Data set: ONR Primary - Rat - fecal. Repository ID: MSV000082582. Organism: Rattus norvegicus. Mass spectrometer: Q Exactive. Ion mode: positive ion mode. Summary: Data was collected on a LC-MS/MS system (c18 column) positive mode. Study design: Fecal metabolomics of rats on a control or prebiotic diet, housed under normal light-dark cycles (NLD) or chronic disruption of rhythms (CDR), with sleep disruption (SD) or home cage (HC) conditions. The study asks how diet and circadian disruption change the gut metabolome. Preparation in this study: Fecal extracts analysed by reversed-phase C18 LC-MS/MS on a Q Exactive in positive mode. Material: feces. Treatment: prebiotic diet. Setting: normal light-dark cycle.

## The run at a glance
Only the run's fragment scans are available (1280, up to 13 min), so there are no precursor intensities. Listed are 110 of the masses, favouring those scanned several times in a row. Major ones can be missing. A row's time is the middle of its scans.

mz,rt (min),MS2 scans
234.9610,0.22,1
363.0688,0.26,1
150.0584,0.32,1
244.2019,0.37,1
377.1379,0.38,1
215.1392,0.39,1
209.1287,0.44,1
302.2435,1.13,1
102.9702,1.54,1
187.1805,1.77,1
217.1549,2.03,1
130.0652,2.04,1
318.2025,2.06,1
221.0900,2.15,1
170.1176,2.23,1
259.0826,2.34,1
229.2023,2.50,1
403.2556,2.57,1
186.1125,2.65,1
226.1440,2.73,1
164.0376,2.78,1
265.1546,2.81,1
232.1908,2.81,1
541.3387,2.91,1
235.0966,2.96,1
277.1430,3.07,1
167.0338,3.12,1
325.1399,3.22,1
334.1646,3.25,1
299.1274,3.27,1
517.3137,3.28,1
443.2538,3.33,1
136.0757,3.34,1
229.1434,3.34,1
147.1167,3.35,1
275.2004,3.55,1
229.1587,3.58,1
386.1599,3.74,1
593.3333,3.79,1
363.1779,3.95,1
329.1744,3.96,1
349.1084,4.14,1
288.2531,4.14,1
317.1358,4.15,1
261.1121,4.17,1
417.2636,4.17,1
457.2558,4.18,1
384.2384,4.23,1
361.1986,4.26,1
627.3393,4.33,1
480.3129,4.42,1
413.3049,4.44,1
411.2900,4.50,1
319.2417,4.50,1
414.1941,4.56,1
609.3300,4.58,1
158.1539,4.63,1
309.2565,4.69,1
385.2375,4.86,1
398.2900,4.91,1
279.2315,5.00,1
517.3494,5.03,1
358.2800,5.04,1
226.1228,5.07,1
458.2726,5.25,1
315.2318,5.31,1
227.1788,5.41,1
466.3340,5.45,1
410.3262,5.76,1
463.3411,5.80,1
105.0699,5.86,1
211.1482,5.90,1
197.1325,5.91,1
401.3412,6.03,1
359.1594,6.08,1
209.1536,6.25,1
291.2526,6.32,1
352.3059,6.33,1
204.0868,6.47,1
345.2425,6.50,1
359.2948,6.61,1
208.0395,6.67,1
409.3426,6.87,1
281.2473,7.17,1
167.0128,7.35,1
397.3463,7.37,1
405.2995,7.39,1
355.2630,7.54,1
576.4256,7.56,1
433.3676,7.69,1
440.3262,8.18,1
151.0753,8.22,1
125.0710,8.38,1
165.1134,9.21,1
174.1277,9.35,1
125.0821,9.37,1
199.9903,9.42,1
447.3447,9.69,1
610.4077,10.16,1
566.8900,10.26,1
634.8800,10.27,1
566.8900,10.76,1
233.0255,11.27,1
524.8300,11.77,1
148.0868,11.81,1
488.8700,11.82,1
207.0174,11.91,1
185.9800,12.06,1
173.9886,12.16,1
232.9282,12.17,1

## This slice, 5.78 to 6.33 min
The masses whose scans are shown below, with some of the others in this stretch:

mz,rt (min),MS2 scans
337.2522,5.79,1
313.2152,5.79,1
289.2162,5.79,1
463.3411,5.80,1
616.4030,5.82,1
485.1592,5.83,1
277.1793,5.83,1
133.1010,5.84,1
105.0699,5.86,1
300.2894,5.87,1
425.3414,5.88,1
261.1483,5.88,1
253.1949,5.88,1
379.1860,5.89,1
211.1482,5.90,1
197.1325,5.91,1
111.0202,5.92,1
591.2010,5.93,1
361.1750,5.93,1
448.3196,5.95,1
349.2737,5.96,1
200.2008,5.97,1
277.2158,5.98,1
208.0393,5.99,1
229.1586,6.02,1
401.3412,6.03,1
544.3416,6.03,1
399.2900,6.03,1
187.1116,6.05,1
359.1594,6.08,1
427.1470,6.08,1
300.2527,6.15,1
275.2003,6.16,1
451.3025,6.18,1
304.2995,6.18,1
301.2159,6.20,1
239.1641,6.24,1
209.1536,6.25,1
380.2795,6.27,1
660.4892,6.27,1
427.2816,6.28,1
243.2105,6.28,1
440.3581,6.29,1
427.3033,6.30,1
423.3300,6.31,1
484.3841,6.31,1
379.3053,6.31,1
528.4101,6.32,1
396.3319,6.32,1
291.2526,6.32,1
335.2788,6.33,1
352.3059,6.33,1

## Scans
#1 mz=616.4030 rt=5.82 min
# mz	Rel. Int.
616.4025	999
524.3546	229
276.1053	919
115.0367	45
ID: Tentative formulas, best first: C30H59NNaO10+, score 0.43.

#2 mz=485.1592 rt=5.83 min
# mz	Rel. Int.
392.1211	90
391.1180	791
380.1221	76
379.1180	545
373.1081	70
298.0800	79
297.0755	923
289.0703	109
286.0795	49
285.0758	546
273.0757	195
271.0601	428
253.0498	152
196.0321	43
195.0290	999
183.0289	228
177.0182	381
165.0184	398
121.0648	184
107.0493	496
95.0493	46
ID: Ion C29H25O7+, likely [M+H]+ of C29H24O7; structure open. Class: Diarylheptanoids.
Annotated peaks:
  m/z 95.0493 C6H7O+
  m/z 107.0493 C7H7O+
  m/z 121.0648 C8H9O+
  m/z 165.0184 C8H5O4+
  m/z 177.0182 C9H5O4+
  m/z 183.0289 C8H7O5+
  m/z 195.0290 C9H7O5+
  m/z 253.0498 C15H9O4+
  m/z 271.0601 C15H11O5+
  m/z 273.0757 C15H13O5+
  m/z 285.0758 C16H13O5+
  m/z 289.0703 C15H13O6+ (C14H12O lost)
  m/z 297.0755 C17H13O5+ (C12H12O2 lost)
  m/z 373.1081 C23H17O5+ (C6H8O2 lost)
  m/z 379.1180 C22H19O6+ (C7H6O lost)
  m/z 391.1180 C23H19O6+ (C6H6O lost)

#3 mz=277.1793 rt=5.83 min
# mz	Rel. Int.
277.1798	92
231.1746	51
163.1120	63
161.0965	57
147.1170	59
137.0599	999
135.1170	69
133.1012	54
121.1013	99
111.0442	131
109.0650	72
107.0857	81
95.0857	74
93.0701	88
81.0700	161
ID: Ion formula C17H25O3+; adduct and structure open.
Annotated peaks:
  m/z 81.0700 C6H9+ (C11H16O3 lost)
  m/z 93.0701 C7H9+ (C10H16O3 lost)
  m/z 95.0857 C7H11+ (C10H14O3 lost)
  m/z 107.0857 C8H11+ (C9H14O3 lost)
  m/z 109.0650 C7H9O+ (C10H16O2 lost)
  m/z 111.0442 C6H7O2+ (C11H18O lost)
  m/z 121.1013 C9H13+ (C8H12O3 lost)
  m/z 133.1012 C10H13+ (C7H12O3 lost)
  m/z 135.1170 C10H15+ (C7H10O3 lost)
  m/z 137.0599 C8H9O2+ (C9H16O lost)
  m/z 147.1170 C11H15+ (C6H10O3 lost)
  m/z 161.0965 C11H13O+ (C6H12O2 lost)
  m/z 163.1120 C11H15O+ (C6H10O2 lost)
  m/z 231.1746 C16H23O+ (CH2O2 lost)
  m/z 277.1798 C17H25O3+ (precursor)

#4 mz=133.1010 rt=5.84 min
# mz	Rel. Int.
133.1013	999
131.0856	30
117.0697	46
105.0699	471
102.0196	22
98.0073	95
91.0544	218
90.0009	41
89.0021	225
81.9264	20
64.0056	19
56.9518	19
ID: Ion formula C10H13+; adduct and structure open.
Annotated peaks:
  m/z 91.0544 C7H7+ (C3H6 lost)
  m/z 105.0699 C8H9+ (C2H4 lost)
  m/z 117.0697 C9H9+ (CH4 lost)
  m/z 133.1013 C10H13+ (precursor)

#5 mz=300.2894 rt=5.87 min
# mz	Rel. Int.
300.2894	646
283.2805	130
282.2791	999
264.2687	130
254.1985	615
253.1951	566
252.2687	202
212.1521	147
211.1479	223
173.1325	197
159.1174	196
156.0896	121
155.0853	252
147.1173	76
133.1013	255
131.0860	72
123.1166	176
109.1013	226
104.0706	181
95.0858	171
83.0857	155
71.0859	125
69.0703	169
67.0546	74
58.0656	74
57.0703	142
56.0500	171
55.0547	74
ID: Ion C18H38NO2+, likely [M+H]+ of C18H37NO2; structure open.
Annotated peaks:
  m/z 55.0547 C4H7+
  m/z 56.0500 C3H6N+
  m/z 57.0703 C4H9+
  m/z 58.0656 C3H8N+
  m/z 67.0546 C5H7+
  m/z 69.0703 C5H9+
  m/z 71.0859 C5H11+
  m/z 83.0857 C6H11+
  m/z 95.0858 C7H11+
  m/z 104.0706 C4H10NO2+ (C14H28 lost)
  m/z 109.1013 C8H13+
  m/z 123.1166 C9H15+
  m/z 133.1013 C10H13+
  m/z 147.1173 C11H15+
  m/z 252.2687 C17H34N+ (CH4O2 lost)
  m/z 264.2687 C18H34N+ (2 H2O lost)
  m/z 282.2791 C18H36NO+ (H2O lost)
  m/z 300.2894 C18H38NO2+ (precursor)

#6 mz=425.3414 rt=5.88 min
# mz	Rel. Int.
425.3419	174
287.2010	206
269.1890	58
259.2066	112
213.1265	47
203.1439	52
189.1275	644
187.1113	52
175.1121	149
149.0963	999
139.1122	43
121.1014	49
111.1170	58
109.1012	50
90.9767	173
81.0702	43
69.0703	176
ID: [M+H]+ of C29H44O2; best candidate, uncertain: alpha-Tocotrienol, CC(C)=CCCC(C)=CCCC(C)=CCCC1(C)CCc2c(C)c(O)c(C)c(C)c2O1.
Annotated peaks:
  m/z 69.0703 C5H9+
  m/z 81.0702 C6H9+
  m/z 109.1012 C8H13+
  m/z 111.1170 C8H15+
  m/z 121.1014 C9H13+
  m/z 139.1122 C9H15O+
  m/z 149.0963 C10H13O+
  m/z 175.1121 C12H15O+
  m/z 187.1113 C13H15O+
  m/z 189.1275 C13H17O+
  m/z 203.1439 C14H19O+
  m/z 259.2066 C18H27O+ (C11H18O lost)
  m/z 287.2010 C19H27O2+ (C10H18 lost)
  m/z 425.3419 C29H45O2+ (precursor)
Structure candidates for C29H44O2 [M+H]+, most likely first:
  alpha-Tocotrienol, CC(C)=CCCC(C)=CCCC(C)=CCCC1(C)CCc2c(C)c(O)c(C)c(C)c2O1, p=62%
  not listed, p=38%

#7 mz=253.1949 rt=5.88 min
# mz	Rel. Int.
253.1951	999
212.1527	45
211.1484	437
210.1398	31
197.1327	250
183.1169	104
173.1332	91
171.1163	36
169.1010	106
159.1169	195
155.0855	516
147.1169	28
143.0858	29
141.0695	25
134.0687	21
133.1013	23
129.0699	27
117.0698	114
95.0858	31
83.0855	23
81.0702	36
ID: Ion formula C19H25+; adduct and structure open.
Annotated peaks:
  m/z 81.0702 C6H9+ (C13H16 lost)
  m/z 83.0855 C6H11+ (C13H14 lost)
  m/z 95.0858 C7H11+ (C12H14 lost)
  m/z 117.0698 C9H9+ (C10H16 lost)
  m/z 129.0699 C10H9+ (C9H16 lost)
  m/z 133.1013 C10H13+ (C9H12 lost)
  m/z 141.0695 C11H9+ (C8H16 lost)
  m/z 143.0858 C11H11+ (C8H14 lost)
  m/z 147.1169 C11H15+ (C8H10 lost)
  m/z 155.0855 C12H11+ (C7H14 lost)
  m/z 159.1169 C12H15+ (C7H10 lost)
  m/z 169.1010 C13H13+ (C6H12 lost)
  m/z 171.1163 C13H15+ (C6H10 lost)
  m/z 173.1332 C13H17+ (C6H8 lost)
  m/z 183.1169 C14H15+ (C5H10 lost)
  m/z 197.1327 C15H17+ (C4H8 lost)
  m/z 211.1484 C16H19+ (C3H6 lost)
  m/z 253.1951 C19H25+ (precursor)

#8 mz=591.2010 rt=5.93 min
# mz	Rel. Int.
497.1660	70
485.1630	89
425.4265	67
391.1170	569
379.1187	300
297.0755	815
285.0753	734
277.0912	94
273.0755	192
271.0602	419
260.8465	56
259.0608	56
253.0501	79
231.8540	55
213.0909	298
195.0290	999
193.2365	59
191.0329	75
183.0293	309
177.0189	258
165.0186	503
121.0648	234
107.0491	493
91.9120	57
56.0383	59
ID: Ion C36H31O8+, likely [M+H]+ of C36H30O8; structure open. Class: Diarylheptanoids.
Annotated peaks:
  m/z 107.0491 C7H7O+
  m/z 121.0648 C8H9O+
  m/z 165.0186 C8H5O4+
  m/z 177.0189 C9H5O4+
  m/z 183.0293 C8H7O5+
  m/z 195.0290 C9H7O5+
  m/z 213.0909 C14H13O2+
  m/z 253.0501 C15H9O4+
  m/z 259.0608 C14H11O5+
  m/z 271.0602 C15H11O5+
  m/z 273.0755 C15H13O5+
  m/z 277.0912 C11H17O8+
  m/z 285.0753 C16H13O5+
  m/z 297.0755 C17H13O5+
  m/z 379.1187 C22H19O6+
  m/z 391.1170 C23H19O6+

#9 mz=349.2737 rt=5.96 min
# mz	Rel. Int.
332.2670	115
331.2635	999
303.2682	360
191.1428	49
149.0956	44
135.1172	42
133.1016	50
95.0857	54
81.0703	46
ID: Ion formula C22H37O3+; adduct and structure open.
Annotated peaks:
  m/z 81.0703 C6H9+
  m/z 95.0857 C7H11+
  m/z 133.1016 C10H13+
  m/z 135.1172 C10H15+
  m/z 149.0956 C10H13O+
  m/z 191.1428 C13H19O+ (C9H18O2 lost)
  m/z 303.2682 C21H35O+ (CH2O2 lost)
  m/z 331.2635 C22H35O2+ (H2O lost)

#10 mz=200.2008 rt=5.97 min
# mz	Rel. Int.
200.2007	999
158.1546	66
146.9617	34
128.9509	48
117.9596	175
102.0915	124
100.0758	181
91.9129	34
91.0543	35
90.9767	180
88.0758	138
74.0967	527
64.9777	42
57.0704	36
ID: Ion C12H26NO+, likely [M+H]+ of C12H25NO; structure open.
Annotated peaks:
  m/z 57.0704 C4H9+ (C8H17NO lost)
  m/z 74.0967 C4H12N+ (C8H14O lost)
  m/z 88.0758 C4H10NO+ (C8H16 lost)
  m/z 100.0758 C5H10NO+ (C7H16 lost)
  m/z 102.0915 C5H12NO+ (C7H14 lost)
  m/z 158.1546 C9H20NO+ (C3H6 lost)
  m/z 200.2007 C12H26NO+ (precursor)
Structure candidates for C12H25NO [M+H]+, most likely first:
  N,N-diethyloctanamide, CCCCCCCC(=O)N(CC)CC, p=34%
  N-methyl-N-propyloctanamide, CCCCCCCC(=O)N(C)CCC, p=8%
  Dodecanamide, CCCCCCCCCCCC(N)=O, p=3%
  not listed, p=55%

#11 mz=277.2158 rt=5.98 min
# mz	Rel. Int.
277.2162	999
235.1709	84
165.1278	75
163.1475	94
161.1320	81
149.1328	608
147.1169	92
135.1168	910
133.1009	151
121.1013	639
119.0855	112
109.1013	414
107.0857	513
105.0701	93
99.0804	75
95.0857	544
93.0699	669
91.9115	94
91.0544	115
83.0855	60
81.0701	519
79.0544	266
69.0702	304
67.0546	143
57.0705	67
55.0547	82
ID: Lipid FA 18:3;O (C18H30O3, [M+H-H2O]+), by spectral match. The places of the oxygens and of any double bond are not determined.
Annotated peaks:
  m/z 55.0547 C4H7+
  m/z 57.0705 C4H9+
  m/z 67.0546 C5H7+
  m/z 69.0702 C5H9+
  m/z 79.0544 C6H7+ (C12H22O2 lost)
  m/z 81.0701 C6H9+ (C12H20O2 lost)
  m/z 83.0855 C6H11+ (C12H18O2 lost)
  m/z 91.0544 C7H7+ (C11H22O2 lost)
  m/z 93.0699 C7H9+ (C11H20O2 lost)
  m/z 95.0857 C7H11+ (C11H18O2 lost)
  m/z 105.0701 C8H9+ (C10H20O2 lost)
  m/z 107.0857 C8H11+ (C10H18O2 lost)
  m/z 109.1013 C8H13+ (C10H16O2 lost)
  m/z 119.0855 C9H11+ (C9H18O2 lost)
  m/z 121.1013 C9H13+ (C9H16O2 lost)
  m/z 133.1009 C10H13+ (C8H16O2 lost)
  m/z 135.1168 C10H15+ (C8H14O2 lost)
  m/z 147.1169 C11H15+ (C7H14O2 lost)
  m/z 149.1328 C11H17+ (C7H12O2 lost)
  m/z 161.1320 C12H17+ (C6H12O2 lost)
  m/z 163.1475 C12H19+ (C6H10O2 lost)
  m/z 277.2162 C18H29O2+ (precursor)

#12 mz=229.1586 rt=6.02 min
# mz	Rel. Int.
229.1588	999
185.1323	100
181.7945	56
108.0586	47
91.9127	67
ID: Tentative composition C16H21O+.

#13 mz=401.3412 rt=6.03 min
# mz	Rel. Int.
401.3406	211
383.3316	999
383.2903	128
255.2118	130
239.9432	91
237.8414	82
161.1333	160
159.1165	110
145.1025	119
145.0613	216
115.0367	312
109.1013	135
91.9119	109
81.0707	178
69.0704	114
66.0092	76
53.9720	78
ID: Ion formula C27H45O2+; adduct and structure open.
Annotated peaks:
  m/z 69.0704 C5H9+
  m/z 81.0707 C6H9+
  m/z 109.1013 C8H13+
  m/z 159.1165 C12H15+
  m/z 161.1333 C12H17+
  m/z 255.2118 C19H27+ (C8H18O2 lost)
  m/z 383.3316 C27H43O+ (H2O lost)
  m/z 401.3406 C27H45O2+ (precursor)
Structure candidates, most likely first:
  25-epoxycholesterol, CC(CCC1OC1(C)C)C1CCC2C3CC=C4CC(O)CCC4(C)C3CCC12C as [M+H]+, p=13%
  20,22-dihydroxycholesterol, CC(C)CCC(O)C(C)(O)C1CCC2C3CC=C4CC(O)CCC4(C)C3CCC21C as [M+H-H2O]+, p=6%
  CC1=C(CCC(C)C)OCC23CCC4C(CCC5CC(O)CCC54C)C2CCC13 as [M+H]+, p=3%
  not listed, p=78%

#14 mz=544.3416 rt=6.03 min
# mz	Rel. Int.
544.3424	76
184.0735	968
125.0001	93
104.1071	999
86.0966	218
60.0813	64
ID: Lipid: LPC 20:4 (C28H50NO7P, [M+H]+).
Annotated peaks:
  m/z 60.0813 C3H10N+
  m/z 86.0966 C5H12N+
  m/z 104.1071 C5H14NO+
  m/z 125.0001 C2H6O4P+
  m/z 184.0735 C5H15NO4P+
  m/z 544.3424 C28H51NO7P+ (precursor)

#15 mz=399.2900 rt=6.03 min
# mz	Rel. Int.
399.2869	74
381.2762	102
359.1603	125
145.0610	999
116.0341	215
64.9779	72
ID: Small ions: 145.0610 C5H9N2O3+, 116.0341 C4H6NO3+.

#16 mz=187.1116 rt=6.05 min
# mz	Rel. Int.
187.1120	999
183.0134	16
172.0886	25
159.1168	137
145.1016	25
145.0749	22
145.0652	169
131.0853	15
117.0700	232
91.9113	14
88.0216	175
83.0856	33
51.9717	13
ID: Ion formula C13H15O+; adduct and structure open.
Annotated peaks:
  m/z 83.0856 C6H11+ (C7H4O lost)
  m/z 117.0700 C9H9+ (C4H6O lost)
  m/z 131.0853 C10H11+ (C3H4O lost)
  m/z 145.0652 C10H9O+ (C3H6 lost)
  m/z 145.1016 C11H13+ (C2H2O lost)
  m/z 159.1168 C12H15+ (CO lost)
  m/z 172.0886 C12H12O+•
  m/z 187.1120 C13H15O+ (precursor)

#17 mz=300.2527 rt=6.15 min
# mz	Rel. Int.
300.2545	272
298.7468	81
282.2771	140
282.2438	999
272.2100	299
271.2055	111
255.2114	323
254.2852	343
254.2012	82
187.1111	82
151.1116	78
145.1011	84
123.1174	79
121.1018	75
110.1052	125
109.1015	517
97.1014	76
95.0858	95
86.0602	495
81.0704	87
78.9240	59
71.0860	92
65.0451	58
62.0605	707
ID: Ion C17H34NO3+, likely [M+H]+ of C17H33NO3; structure open.
Annotated peaks:
  m/z 62.0605 C2H8NO+
  m/z 71.0860 C5H11+
  m/z 81.0704 C6H9+
  m/z 86.0602 C4H8NO+
  m/z 95.0858 C7H11+
  m/z 97.1014 C7H13+
  m/z 109.1015 C8H13+ (C9H21NO3 lost)
  m/z 121.1018 C9H13+
  m/z 123.1174 C9H15+ (C8H19NO3 lost)
  m/z 145.1011 C11H13+
  m/z 151.1116 C10H15O+
  m/z 282.2438 C17H32NO2+ (H2O lost)
  m/z 300.2545 C17H34NO3+ (precursor)
Structure candidates for C17H33NO3 [M+H]+, most likely first:
  CCCCCCCCCCCCC(=O)CC(=O)NCCO (in silico), p=6%
  2-[methyl(tetradecanoyl)amino]acetic acid, CCCCCCCCCCCCCC(=O)N(C)CC(=O)O, p=3%
  CCCCC(=O)CCCCCCCCCC(=O)NCCO (in silico), p=3%
  not listed, p=88%

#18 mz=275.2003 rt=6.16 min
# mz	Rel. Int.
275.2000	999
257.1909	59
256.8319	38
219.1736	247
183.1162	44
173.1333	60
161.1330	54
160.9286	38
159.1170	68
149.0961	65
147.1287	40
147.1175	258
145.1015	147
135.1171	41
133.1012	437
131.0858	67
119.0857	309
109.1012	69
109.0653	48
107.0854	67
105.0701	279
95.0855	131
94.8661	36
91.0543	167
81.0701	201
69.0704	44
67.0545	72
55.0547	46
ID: Ion formula C18H27O2+; adduct and structure open.
Annotated peaks:
  m/z 55.0547 C4H7+
  m/z 67.0545 C5H7+
  m/z 69.0704 C5H9+
  m/z 81.0701 C6H9+ (C12H18O2 lost)
  m/z 91.0543 C7H7+ (C11H20O2 lost)
  m/z 95.0855 C7H11+ (C11H16O2 lost)
  m/z 105.0701 C8H9+ (C10H18O2 lost)
  m/z 107.0854 C8H11+ (C10H16O2 lost)
  m/z 109.0653 C7H9O+ (C11H18O lost)
  m/z 109.1012 C8H13+ (C10H14O2 lost)
  m/z 119.0857 C9H11+ (C9H16O2 lost)
  m/z 131.0858 C10H11+ (C8H16O2 lost)
  m/z 133.1012 C10H13+ (C8H14O2 lost)
  m/z 135.1171 C10H15+ (C8H12O2 lost)
  m/z 145.1015 C11H13+ (C7H14O2 lost)
  m/z 147.1175 C11H15+ (C7H12O2 lost)
  m/z 149.0961 C10H13O+ (C8H14O lost)
  m/z 159.1170 C12H15+ (C6H12O2 lost)
  m/z 161.1330 C12H17+ (C6H10O2 lost)
  m/z 173.1333 C13H17+ (C5H10O2 lost)
  m/z 219.1736 C15H23O+ (C3H4O lost)
  m/z 257.1909 C18H25O+ (H2O lost)
  m/z 275.2000 C18H27O2+ (precursor)

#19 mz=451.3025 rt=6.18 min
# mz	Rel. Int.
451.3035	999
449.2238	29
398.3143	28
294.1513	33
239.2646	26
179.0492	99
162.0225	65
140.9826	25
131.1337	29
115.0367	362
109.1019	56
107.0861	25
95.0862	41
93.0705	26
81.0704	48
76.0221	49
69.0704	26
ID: Tentative composition C24H44NaO6+. This scan alone may not settle the call.
Annotated peaks:
  m/z 69.0704 C5H9+
  m/z 81.0704 C6H9+
  m/z 93.0705 C7H9+
  m/z 95.0862 C7H11+
  m/z 107.0861 C8H11+
  m/z 109.1019 C8H13+
  m/z 115.0367 C3H8NaO3+
  m/z 451.3035 C24H44NaO6+ (precursor)
Structure candidates for C24H44O6 [M+Na]+, most likely first:
  Sorbitan monooleate, CCCCCCCCC=CCCCCCCCC(=O)OCC(O)C1OCC(O)C1O, p=26%
  Triheptanoin, CCCCCCC(=O)OCC(COC(=O)CCCCCC)OC(=O)CCCCCC, p=10%
  Stearolac, CCCCCCCCCCCCCCCCCC(=O)OC(C)C(=O)OC(C)C(=O)O, p=4%
  not listed, p=60%

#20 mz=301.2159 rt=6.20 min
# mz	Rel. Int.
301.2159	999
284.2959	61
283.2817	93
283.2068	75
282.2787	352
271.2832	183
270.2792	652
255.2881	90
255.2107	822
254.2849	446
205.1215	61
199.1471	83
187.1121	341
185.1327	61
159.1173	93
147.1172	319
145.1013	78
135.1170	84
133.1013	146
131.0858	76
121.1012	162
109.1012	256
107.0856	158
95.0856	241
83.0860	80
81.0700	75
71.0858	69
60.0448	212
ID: Ion formula C20H29O2+; adduct and structure open.
Annotated peaks:
  m/z 71.0858 C5H11+
  m/z 81.0700 C6H9+
  m/z 83.0860 C6H11+
  m/z 95.0856 C7H11+
  m/z 107.0856 C8H11+ (C12H18O2 lost)
  m/z 109.1012 C8H13+ (C12H16O2 lost)
  m/z 121.1012 C9H13+ (C11H16O2 lost)
  m/z 131.0858 C10H11+ (C10H18O2 lost)
  m/z 133.1013 C10H13+ (C10H16O2 lost)
  m/z 135.1170 C10H15+ (C10H14O2 lost)
  m/z 145.1013 C11H13+ (C9H16O2 lost)
  m/z 147.1172 C11H15+ (C9H14O2 lost)
  m/z 159.1173 C12H15+ (C8H14O2 lost)
  m/z 185.1327 C14H17+ (C6H12O2 lost)
  m/z 187.1121 C13H15O+ (C7H14O lost)
  m/z 255.2107 C19H27+ (CH2O2 lost)
  m/z 283.2068 C20H27O+ (H2O lost)
  m/z 301.2159 C20H29O2+ (precursor)

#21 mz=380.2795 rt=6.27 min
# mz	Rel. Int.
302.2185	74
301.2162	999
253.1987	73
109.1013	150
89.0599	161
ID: Ion formula C22H38NO4+; adduct and structure open.
Annotated peaks:
  m/z 109.1013 C8H13+
  m/z 301.2162 C20H29O2+

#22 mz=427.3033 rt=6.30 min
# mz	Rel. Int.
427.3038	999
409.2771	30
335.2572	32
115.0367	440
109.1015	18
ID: Ion C22H44NaO6+, likely [M+Na]+ of C22H44O6; structure open.
Annotated peaks:
  m/z 109.1015 C8H13+
  m/z 115.0367 C3H8NaO3+
  m/z 427.3038 C22H44NaO6+ (precursor)

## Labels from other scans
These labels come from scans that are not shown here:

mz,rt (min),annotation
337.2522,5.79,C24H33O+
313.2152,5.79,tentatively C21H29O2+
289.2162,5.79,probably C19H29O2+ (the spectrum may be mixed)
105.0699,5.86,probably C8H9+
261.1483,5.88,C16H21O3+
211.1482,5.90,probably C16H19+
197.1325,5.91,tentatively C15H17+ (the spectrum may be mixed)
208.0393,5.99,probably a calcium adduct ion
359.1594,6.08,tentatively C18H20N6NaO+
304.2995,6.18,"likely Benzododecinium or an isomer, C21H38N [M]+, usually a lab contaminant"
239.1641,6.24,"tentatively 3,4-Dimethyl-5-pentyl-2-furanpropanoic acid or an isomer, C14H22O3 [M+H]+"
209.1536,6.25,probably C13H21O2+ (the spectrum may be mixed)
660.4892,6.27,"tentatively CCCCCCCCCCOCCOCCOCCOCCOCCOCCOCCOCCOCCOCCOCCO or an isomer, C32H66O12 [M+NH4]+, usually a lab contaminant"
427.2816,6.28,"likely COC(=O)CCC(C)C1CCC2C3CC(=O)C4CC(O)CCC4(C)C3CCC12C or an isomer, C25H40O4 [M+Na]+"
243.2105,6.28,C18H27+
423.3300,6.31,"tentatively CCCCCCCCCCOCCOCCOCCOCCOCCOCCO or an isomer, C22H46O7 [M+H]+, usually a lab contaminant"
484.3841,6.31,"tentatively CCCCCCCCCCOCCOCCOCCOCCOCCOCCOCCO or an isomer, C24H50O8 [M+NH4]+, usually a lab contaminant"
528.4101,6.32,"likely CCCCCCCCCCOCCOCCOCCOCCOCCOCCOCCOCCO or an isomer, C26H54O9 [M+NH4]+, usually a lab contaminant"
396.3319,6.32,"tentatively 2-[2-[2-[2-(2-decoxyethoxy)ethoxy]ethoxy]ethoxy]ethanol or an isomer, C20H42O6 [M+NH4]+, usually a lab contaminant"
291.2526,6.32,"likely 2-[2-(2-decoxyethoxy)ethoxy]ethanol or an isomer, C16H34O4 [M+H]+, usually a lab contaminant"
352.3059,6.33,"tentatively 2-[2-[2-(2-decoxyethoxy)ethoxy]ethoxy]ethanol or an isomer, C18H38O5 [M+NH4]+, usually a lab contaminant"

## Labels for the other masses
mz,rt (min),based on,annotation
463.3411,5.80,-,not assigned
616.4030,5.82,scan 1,not assigned
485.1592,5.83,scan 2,probably C29H24O7 [M+H]+
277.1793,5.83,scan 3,C17H25O3+
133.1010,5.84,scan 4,C10H13+
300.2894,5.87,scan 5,probably C18H37NO2 [M+H]+
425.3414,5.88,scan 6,"tentatively alpha-Tocotrienol, C29H44O2 [M+H]+"
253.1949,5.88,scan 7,C19H25+
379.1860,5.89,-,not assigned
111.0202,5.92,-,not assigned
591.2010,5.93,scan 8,probably C36H30O8 [M+H]+
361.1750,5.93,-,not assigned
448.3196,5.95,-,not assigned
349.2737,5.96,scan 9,C22H37O3+
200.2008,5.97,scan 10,probably C12H25NO [M+H]+
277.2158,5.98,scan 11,"putatively FA 18:3;O, C18H30O3 [M+H-H2O]+"
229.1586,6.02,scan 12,tentatively C16H21O+
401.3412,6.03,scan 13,C27H45O2+
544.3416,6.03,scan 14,"LPC 20:4, C28H50NO7P [M+H]+"
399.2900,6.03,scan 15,not assigned
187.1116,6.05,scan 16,C13H15O+
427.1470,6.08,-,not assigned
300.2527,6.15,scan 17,probably C17H33NO3 [M+H]+
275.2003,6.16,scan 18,C18H27O2+
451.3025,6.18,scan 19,tentatively C24H44NaO6+
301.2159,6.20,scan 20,C20H29O2+
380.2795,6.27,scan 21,C22H38NO4+
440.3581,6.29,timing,"probably [M+NH4]+ of the molecule that gives 423.3300 (tentatively CCCCCCCCCCOCCOCCOCCOCCOCCOCCO or an isomer), usually a lab contaminant"
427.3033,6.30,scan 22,probably C22H44O6 [M+Na]+
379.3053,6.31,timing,"probably [M+H]+ of the molecule that gives 396.3319 (C20H42O6), usually a lab contaminant"
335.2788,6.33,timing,"probably [M+H]+ of the molecule that gives 352.3059 (C18H38O5), usually a lab contaminant"

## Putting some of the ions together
- At 6.31 min, 2 masses probably come from one molecule, tentatively CCCCCCCCCCOCCOCCOCCOCCOCCOCCO or an isomer (C22H46O7), usually a lab contaminant: 423.3300 [M+H]+ and 440.3581 [M+NH4]+.
- At 6.32 min, 2 masses probably come from one molecule, tentatively 2-[2-[2-[2-(2-decoxyethoxy)ethoxy]ethoxy]ethoxy]ethanol or an isomer (C20H42O6), usually a lab contaminant: 396.3319 [M+NH4]+ and 379.3053 [M+H]+.
- At 6.33 min, 2 masses probably come from one molecule, tentatively 2-[2-[2-(2-decoxyethoxy)ethoxy]ethoxy]ethanol or an isomer (C18H38O5), usually a lab contaminant: 352.3059 [M+NH4]+ and 335.2788 [M+H]+.